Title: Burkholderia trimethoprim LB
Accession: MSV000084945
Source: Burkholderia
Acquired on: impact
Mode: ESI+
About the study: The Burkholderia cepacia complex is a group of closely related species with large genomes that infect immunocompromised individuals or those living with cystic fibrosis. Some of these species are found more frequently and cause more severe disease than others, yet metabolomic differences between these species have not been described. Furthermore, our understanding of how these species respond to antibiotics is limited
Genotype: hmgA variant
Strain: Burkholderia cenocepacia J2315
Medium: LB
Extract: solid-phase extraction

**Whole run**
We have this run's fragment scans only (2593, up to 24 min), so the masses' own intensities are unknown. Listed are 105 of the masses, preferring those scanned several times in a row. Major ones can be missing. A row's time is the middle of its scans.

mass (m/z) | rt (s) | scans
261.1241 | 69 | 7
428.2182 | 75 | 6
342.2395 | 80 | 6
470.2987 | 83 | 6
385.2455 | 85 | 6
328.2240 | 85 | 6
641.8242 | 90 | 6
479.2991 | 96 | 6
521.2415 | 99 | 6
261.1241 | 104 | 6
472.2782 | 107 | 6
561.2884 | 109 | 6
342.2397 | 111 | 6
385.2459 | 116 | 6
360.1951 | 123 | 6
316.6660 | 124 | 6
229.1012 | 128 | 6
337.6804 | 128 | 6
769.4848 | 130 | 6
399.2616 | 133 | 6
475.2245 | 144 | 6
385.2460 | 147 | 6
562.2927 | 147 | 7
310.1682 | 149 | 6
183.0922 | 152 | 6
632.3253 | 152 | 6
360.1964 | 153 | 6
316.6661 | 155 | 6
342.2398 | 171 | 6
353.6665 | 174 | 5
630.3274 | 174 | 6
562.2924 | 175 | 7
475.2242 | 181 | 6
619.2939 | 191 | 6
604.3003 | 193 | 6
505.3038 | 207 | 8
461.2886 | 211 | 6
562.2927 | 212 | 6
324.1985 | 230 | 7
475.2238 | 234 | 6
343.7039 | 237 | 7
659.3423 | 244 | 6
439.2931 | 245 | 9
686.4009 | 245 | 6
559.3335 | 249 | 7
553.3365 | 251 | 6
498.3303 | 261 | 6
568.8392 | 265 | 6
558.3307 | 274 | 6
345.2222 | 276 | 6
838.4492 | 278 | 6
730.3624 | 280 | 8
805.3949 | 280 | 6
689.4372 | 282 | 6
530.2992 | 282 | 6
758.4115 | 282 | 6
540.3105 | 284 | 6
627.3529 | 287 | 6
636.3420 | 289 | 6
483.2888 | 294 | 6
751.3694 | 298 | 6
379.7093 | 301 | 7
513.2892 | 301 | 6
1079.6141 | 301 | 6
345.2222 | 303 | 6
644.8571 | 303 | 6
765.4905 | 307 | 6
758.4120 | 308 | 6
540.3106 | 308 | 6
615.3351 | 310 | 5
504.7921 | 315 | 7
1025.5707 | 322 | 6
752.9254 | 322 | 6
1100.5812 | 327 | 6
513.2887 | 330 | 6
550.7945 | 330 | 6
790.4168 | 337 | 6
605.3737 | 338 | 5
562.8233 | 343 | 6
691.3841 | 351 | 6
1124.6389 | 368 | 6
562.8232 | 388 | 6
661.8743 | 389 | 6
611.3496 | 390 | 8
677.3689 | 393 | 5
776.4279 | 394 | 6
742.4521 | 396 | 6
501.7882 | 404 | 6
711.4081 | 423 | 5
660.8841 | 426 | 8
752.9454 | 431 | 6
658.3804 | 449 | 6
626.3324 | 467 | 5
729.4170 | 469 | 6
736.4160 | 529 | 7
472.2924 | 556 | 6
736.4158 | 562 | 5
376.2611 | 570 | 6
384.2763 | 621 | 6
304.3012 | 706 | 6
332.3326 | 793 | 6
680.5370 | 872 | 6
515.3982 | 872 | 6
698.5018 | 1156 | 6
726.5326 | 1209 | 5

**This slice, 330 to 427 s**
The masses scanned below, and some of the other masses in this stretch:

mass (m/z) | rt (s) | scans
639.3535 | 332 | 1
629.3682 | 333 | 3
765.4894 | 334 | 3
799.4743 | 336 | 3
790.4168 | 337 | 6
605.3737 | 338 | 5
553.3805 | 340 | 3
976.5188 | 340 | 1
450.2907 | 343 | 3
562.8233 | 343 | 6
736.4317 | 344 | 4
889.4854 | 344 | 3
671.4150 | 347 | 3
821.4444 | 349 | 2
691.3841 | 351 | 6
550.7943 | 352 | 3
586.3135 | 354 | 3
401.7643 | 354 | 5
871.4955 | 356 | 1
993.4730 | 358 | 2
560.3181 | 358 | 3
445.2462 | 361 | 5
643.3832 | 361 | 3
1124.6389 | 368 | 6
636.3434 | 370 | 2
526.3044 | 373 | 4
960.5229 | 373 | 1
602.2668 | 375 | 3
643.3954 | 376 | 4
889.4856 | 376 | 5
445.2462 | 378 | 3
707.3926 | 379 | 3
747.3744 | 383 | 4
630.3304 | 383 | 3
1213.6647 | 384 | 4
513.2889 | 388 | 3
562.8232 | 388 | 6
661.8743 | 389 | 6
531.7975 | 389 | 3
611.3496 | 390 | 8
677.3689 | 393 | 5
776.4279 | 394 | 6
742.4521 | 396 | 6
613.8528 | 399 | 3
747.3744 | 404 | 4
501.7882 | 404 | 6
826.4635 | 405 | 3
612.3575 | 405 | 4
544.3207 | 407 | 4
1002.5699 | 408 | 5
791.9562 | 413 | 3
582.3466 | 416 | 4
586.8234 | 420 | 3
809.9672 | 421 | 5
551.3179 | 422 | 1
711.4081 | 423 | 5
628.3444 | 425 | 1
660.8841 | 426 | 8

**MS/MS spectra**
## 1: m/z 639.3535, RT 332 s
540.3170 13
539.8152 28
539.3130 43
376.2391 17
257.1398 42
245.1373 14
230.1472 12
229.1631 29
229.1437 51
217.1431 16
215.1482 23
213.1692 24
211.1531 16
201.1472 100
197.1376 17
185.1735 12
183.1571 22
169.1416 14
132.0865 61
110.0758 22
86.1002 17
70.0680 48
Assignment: Ion formula probably C33H47N6O7+. A better scan would help confirm this.

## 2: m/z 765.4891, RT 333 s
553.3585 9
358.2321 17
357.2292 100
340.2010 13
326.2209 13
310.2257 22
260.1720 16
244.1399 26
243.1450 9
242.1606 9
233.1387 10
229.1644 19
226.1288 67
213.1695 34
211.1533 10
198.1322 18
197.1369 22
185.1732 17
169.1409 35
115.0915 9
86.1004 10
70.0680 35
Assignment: C37H65N8O9+; most likely C37H64N8O9 as [M+H]+. No structure assigned. A better scan would help confirm this. Confidence 0.76.
Peaks: 553.3585 C28H49N4O7+; 357.2292 C20H29N4O2+; 340.2010 C20H26N3O2+; 310.2257 C17H30N2O3+•; 260.1720 C10H22N5O3+; 244.1399 C9H18N5O3+; 243.1450 C10H19N4O3+; 242.1606 C10H20N5O2+; 211.1533 C8H17N7+•

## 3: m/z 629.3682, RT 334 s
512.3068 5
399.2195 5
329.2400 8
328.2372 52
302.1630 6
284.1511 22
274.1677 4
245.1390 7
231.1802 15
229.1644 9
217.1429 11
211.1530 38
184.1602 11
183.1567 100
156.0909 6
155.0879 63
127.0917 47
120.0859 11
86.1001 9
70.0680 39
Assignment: Composition C32H49N6O7+; not identified further. A better scan would help confirm this.

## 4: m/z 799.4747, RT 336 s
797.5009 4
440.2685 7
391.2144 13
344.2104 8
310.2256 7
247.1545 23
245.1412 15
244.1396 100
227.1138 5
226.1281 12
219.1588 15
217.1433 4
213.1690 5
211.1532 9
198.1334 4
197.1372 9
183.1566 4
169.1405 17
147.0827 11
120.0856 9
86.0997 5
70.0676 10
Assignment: C40H63N8O9+; most likely C40H62N8O9 as [M+H]+. No structure assigned. A better scan would help confirm this. Confidence 0.78.
Peaks: 440.2685 C29H34N3O+; 391.2144 C11H31N6O9+; 244.1396 C9H18N5O3+; 227.1138 C9H15N4O3+; 226.1281 C8H20NO6+; 219.1588 C11H23O4+; 217.1433 C11H21O4+

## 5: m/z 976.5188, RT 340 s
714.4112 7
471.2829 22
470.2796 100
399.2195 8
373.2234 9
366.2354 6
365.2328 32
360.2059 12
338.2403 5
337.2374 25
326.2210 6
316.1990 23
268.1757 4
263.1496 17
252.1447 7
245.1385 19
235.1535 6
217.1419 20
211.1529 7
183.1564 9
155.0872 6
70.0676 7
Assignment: C49H70N9O12+; most likely C49H69N9O12 as [M+H]+. No structure assigned. A better scan would help confirm this. Confidence 0.72.
Peaks: 714.4112 C42H56N3O7+; 470.2796 C30H36N3O2+; 399.2195 C13H31N6O8+; 360.2059 C23H26N3O+; 245.1385 C12H21O5+; 235.1535 C11H23O5+

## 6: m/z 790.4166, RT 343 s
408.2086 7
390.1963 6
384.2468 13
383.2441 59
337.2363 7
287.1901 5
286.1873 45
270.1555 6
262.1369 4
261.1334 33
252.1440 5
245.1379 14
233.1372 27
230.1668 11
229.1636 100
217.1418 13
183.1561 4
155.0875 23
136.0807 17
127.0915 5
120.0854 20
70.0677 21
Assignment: [M+H]+ of C41H55N7O9; a weak lead is CCC(C)C(NC(=O)C1CCCN1C(=O)CNC(=O)C1CCCN1C(=O)C(Cc1ccccc1)NC(=O)C1CCCN1C(=O)C(N)Cc1ccc(O)cc1)C(=O)O or something close to it. A better scan would help confirm this. Confidence 0.62.
Peaks: 408.2086 C15H30N5O8+; 390.1963 C27H24N3+; 337.2363 C20H33O4+; 286.1873 C12H24N5O3+; 261.1334 C12H21O6+; 252.1440 C10H22NO6+; 245.1379 C12H21O5+

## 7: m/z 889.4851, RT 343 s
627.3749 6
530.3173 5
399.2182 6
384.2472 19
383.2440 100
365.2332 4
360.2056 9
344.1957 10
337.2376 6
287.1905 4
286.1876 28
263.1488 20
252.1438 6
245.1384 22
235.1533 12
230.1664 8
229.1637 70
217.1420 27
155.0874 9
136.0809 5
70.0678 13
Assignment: C46H65N8O10+; most likely C46H64N8O10 as [M+H]+. No structure assigned. A better scan would help confirm this. Confidence 0.89.
Peaks: 344.1957 C19H26N3O3+; 286.1876 C12H24N5O3+; 263.1488 C12H23O6+; 252.1438 C10H22NO6+; 245.1384 C12H21O5+; 235.1533 C11H23O5+
Ranked candidates for C46H64N8O10 [M+H]+: CCC(C)C(NC(=O)C1CCCN1C(=O)CNC(=O)C1CCCN1C(=O)C(Cc1ccccc1)NC(=O)C1CCCN1C(=O)C(Cc1ccc(O)cc1)NC(=O)C(N)C(C)C)C(=O)O, p=0.31; none of these, p=0.69

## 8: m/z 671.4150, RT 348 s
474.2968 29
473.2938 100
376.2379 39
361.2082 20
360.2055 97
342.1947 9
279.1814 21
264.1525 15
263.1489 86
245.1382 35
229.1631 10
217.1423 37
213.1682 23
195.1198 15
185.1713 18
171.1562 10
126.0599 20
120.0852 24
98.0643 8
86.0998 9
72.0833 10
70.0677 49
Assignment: [M+H]+ of C35H54N6O7; a weak lead is CC(C)CC(NC(=O)C(Cc1ccccc1)NC(=O)C1CCCN1C(=O)C1CCCN1C(=O)C(NC(=O)C(N)C(C)C)C(C)C)C(=O)O or something close to it. A better scan would help confirm this. Confidence 0.51.
Peaks: 473.2938 C31H39NO3+•; 376.2379 C24H30N3O+; 279.1814 C14H23N4O2+; 263.1489 C12H23O6+; 245.1382 C12H21O5+

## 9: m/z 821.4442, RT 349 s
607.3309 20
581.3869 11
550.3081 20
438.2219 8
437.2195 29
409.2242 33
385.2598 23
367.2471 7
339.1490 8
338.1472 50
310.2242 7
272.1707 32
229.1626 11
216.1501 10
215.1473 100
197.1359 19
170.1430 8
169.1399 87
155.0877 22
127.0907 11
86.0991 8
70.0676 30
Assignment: C38H61N8O12+; most likely C38H60N8O12 as [M+H]+. No structure assigned. A better scan would help confirm this. Confidence 0.87.
Peaks: 409.2242 C23H29N4O3+; 367.2471 C21H35O5+; 310.2242 C15H28N5O2+; 272.1707 C11H22N5O3+
Ranked candidates for C38H60N8O12 [M+H]+: CC(C)CC(NC(=O)C(NC(=O)C1CCCN1C(=O)C(CCC(=O)O)NC(=O)C1CCC(=O)N1)C(C)C)C(=O)NCC(=O)N1CCCC1C(=O)NC(C(=O)O)C(C)C (in silico), p=0.16; none of these, p=0.84

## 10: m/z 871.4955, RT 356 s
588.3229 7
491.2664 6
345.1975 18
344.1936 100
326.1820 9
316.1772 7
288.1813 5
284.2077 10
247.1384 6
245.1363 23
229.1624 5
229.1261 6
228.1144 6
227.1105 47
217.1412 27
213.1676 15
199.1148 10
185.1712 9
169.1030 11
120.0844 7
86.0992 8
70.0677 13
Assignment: C43H67N8O11+; most likely C43H66N8O11 as [M+H]+. No structure assigned. A better scan would help confirm this. Confidence 0.70.
Peaks: 588.3229 C26H46N5O10+; 344.1936 C14H26N5O5+; 316.1772 C16H22N5O2+; 284.2077 C13H26N5O2+; 245.1363 C8H17N6O3+; 217.1412 C7H17N6O2+

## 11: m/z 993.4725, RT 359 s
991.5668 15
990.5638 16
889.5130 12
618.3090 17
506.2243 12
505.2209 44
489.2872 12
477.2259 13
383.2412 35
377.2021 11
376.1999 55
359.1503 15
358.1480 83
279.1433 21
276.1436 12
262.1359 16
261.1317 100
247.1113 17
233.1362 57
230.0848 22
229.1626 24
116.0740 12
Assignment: Ion formula probably C47H65N10O14+. A better scan would help confirm this. Confidence 0.76.
Peaks: 376.1999 C19H22N9+; 276.1436 C12H22NO6+; 233.1362 C7H17N6O3+

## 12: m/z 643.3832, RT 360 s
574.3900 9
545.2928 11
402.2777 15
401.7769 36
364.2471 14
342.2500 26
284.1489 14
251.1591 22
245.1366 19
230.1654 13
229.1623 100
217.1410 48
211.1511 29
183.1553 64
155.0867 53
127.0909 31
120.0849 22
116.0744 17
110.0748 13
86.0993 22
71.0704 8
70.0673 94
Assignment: Composition C33H51N6O7+; not identified further. A better scan would help confirm this. Much of the strong signal is not assigned to this ion.

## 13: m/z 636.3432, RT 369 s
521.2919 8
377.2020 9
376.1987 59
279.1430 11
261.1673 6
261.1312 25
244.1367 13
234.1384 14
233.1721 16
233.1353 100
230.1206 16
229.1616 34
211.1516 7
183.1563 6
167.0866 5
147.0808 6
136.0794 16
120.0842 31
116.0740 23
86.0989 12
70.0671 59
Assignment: Ion formula probably C34H46N5O7+. A better scan would help confirm this.

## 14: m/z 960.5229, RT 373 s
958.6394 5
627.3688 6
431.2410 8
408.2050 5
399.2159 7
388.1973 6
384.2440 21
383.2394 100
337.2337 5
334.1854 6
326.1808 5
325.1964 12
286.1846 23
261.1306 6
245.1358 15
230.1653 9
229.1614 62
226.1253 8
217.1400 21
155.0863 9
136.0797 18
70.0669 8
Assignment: C49H70N9O11+; most likely C49H69N9O11 as [M+H]+. No structure assigned. A better scan would help confirm this. Confidence 0.78.
Peaks: 408.2050 C10H30N7O10+; 399.2159 C24H31O5+; 334.1854 C15H28NO7+; 326.1808 C13H28NO8+; 325.1964 C13H29N2O7+; 261.1306 C8H17N6O4+; 245.1358 C8H17N6O3+; 217.1400 C7H17N6O2+; 155.0863 C12H11+

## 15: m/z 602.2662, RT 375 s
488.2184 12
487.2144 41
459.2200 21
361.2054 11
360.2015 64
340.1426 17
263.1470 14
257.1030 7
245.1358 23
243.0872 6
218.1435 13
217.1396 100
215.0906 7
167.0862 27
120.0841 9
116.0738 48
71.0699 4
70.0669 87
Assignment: Ion formula probably C29H40N5O7S+. Another ion of the same compound would help confirm this.

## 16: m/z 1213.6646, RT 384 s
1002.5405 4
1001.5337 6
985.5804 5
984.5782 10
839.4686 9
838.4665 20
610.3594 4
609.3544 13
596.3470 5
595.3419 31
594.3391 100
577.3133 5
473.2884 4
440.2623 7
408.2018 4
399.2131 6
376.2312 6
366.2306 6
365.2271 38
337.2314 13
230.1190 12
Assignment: Ion formula probably C61H89N12O14+. A better scan would help confirm this.

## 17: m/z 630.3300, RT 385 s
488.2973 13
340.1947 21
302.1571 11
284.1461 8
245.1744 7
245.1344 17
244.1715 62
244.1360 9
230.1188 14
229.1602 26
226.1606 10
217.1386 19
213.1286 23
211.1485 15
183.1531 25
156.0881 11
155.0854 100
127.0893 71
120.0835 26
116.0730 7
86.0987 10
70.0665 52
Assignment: By mass alone: 155.0854 C12H11+.

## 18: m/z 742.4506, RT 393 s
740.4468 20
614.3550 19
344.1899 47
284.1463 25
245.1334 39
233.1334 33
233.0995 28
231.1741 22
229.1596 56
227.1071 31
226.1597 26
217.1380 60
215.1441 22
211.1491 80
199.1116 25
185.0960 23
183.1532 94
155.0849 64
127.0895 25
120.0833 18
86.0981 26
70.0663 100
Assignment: Ion formula probably C38H60N7O8+.

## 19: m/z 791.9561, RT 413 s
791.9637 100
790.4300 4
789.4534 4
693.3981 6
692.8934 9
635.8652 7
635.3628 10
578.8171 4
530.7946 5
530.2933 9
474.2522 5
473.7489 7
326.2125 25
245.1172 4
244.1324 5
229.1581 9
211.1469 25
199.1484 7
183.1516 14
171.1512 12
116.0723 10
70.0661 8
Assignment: Not annotated.

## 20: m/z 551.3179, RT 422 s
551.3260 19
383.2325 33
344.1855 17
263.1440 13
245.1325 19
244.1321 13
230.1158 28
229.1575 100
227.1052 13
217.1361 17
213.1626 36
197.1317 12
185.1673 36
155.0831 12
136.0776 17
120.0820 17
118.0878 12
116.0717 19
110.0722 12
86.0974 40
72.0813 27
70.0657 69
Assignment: By mass alone: 72.0813 C4H10N+, 70.0657 C4H8N+. Often a marker: 70.0657 (proline immonium); isomers are possible.

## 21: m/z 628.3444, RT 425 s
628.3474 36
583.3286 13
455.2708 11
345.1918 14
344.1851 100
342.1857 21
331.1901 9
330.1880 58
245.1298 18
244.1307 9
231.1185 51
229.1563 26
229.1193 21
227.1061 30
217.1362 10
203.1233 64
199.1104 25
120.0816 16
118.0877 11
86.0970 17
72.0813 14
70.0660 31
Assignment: By mass alone: 86.0970 C5H12N+, 72.0813 C4H10N+. Often a marker: 86.0970 (leucine or isoleucine immonium); isomers are possible.

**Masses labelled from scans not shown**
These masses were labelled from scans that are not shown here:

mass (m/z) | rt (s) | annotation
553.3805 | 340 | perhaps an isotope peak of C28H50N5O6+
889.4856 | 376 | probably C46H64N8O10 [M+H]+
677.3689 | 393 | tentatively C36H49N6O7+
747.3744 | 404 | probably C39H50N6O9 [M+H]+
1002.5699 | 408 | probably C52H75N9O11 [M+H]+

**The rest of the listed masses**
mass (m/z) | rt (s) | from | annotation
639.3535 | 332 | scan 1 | tentatively C33H47N6O7+
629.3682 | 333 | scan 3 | probably C32H49N6O7+
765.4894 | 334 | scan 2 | probably C37H64N8O9 [M+H]+
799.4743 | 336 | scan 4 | probably C40H62N8O9 [M+H]+
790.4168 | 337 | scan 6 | tentatively CCC(C)C(NC(=O)C1CCCN1C(=O)CNC(=O)C1CCCN1C(=O)C(Cc1ccccc1)NC(=O)C1CCCN1C(=O)C(N)Cc1ccc(O)cc1)C(=O)O or an isomer, C41H55N7O9 [M+H]+
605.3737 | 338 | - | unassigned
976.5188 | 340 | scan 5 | probably C49H69N9O12 [M+H]+
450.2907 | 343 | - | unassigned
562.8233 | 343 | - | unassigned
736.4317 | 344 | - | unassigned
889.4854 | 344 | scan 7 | probably C46H64N8O10 [M+H]+
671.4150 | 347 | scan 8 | tentatively CC(C)CC(NC(=O)C(Cc1ccccc1)NC(=O)C1CCCN1C(=O)C1CCCN1C(=O)C(NC(=O)C(N)C(C)C)C(C)C)C(=O)O or an isomer, C35H54N6O7 [M+H]+
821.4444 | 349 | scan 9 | probably C38H60N8O12 [M+H]+
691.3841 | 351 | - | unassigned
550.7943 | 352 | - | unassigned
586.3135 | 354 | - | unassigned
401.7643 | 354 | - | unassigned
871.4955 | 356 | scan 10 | probably C43H66N8O11 [M+H]+
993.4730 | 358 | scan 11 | tentatively C47H65N10O14+
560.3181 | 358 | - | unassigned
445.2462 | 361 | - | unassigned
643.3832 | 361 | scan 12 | probably C33H51N6O7+ (the spectrum may be mixed)
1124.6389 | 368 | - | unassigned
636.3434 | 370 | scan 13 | tentatively C34H46N5O7+
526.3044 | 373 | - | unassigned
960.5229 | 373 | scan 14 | probably C49H69N9O11 [M+H]+
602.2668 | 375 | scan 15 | tentatively C29H40N5O7S+
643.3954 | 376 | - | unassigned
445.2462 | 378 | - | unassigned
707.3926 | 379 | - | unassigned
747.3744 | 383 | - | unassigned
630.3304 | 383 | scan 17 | unassigned
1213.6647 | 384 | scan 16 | tentatively C61H89N12O14+
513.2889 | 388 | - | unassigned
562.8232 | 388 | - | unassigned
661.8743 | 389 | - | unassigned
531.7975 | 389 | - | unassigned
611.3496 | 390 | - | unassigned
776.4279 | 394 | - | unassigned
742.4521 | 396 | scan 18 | tentatively C38H60N7O8+
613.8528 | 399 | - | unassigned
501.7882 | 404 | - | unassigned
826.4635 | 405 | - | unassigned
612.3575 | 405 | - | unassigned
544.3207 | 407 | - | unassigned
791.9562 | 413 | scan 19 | unassigned
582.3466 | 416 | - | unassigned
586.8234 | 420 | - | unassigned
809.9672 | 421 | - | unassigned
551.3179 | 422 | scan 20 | unassigned
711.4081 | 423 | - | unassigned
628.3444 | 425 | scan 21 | unassigned
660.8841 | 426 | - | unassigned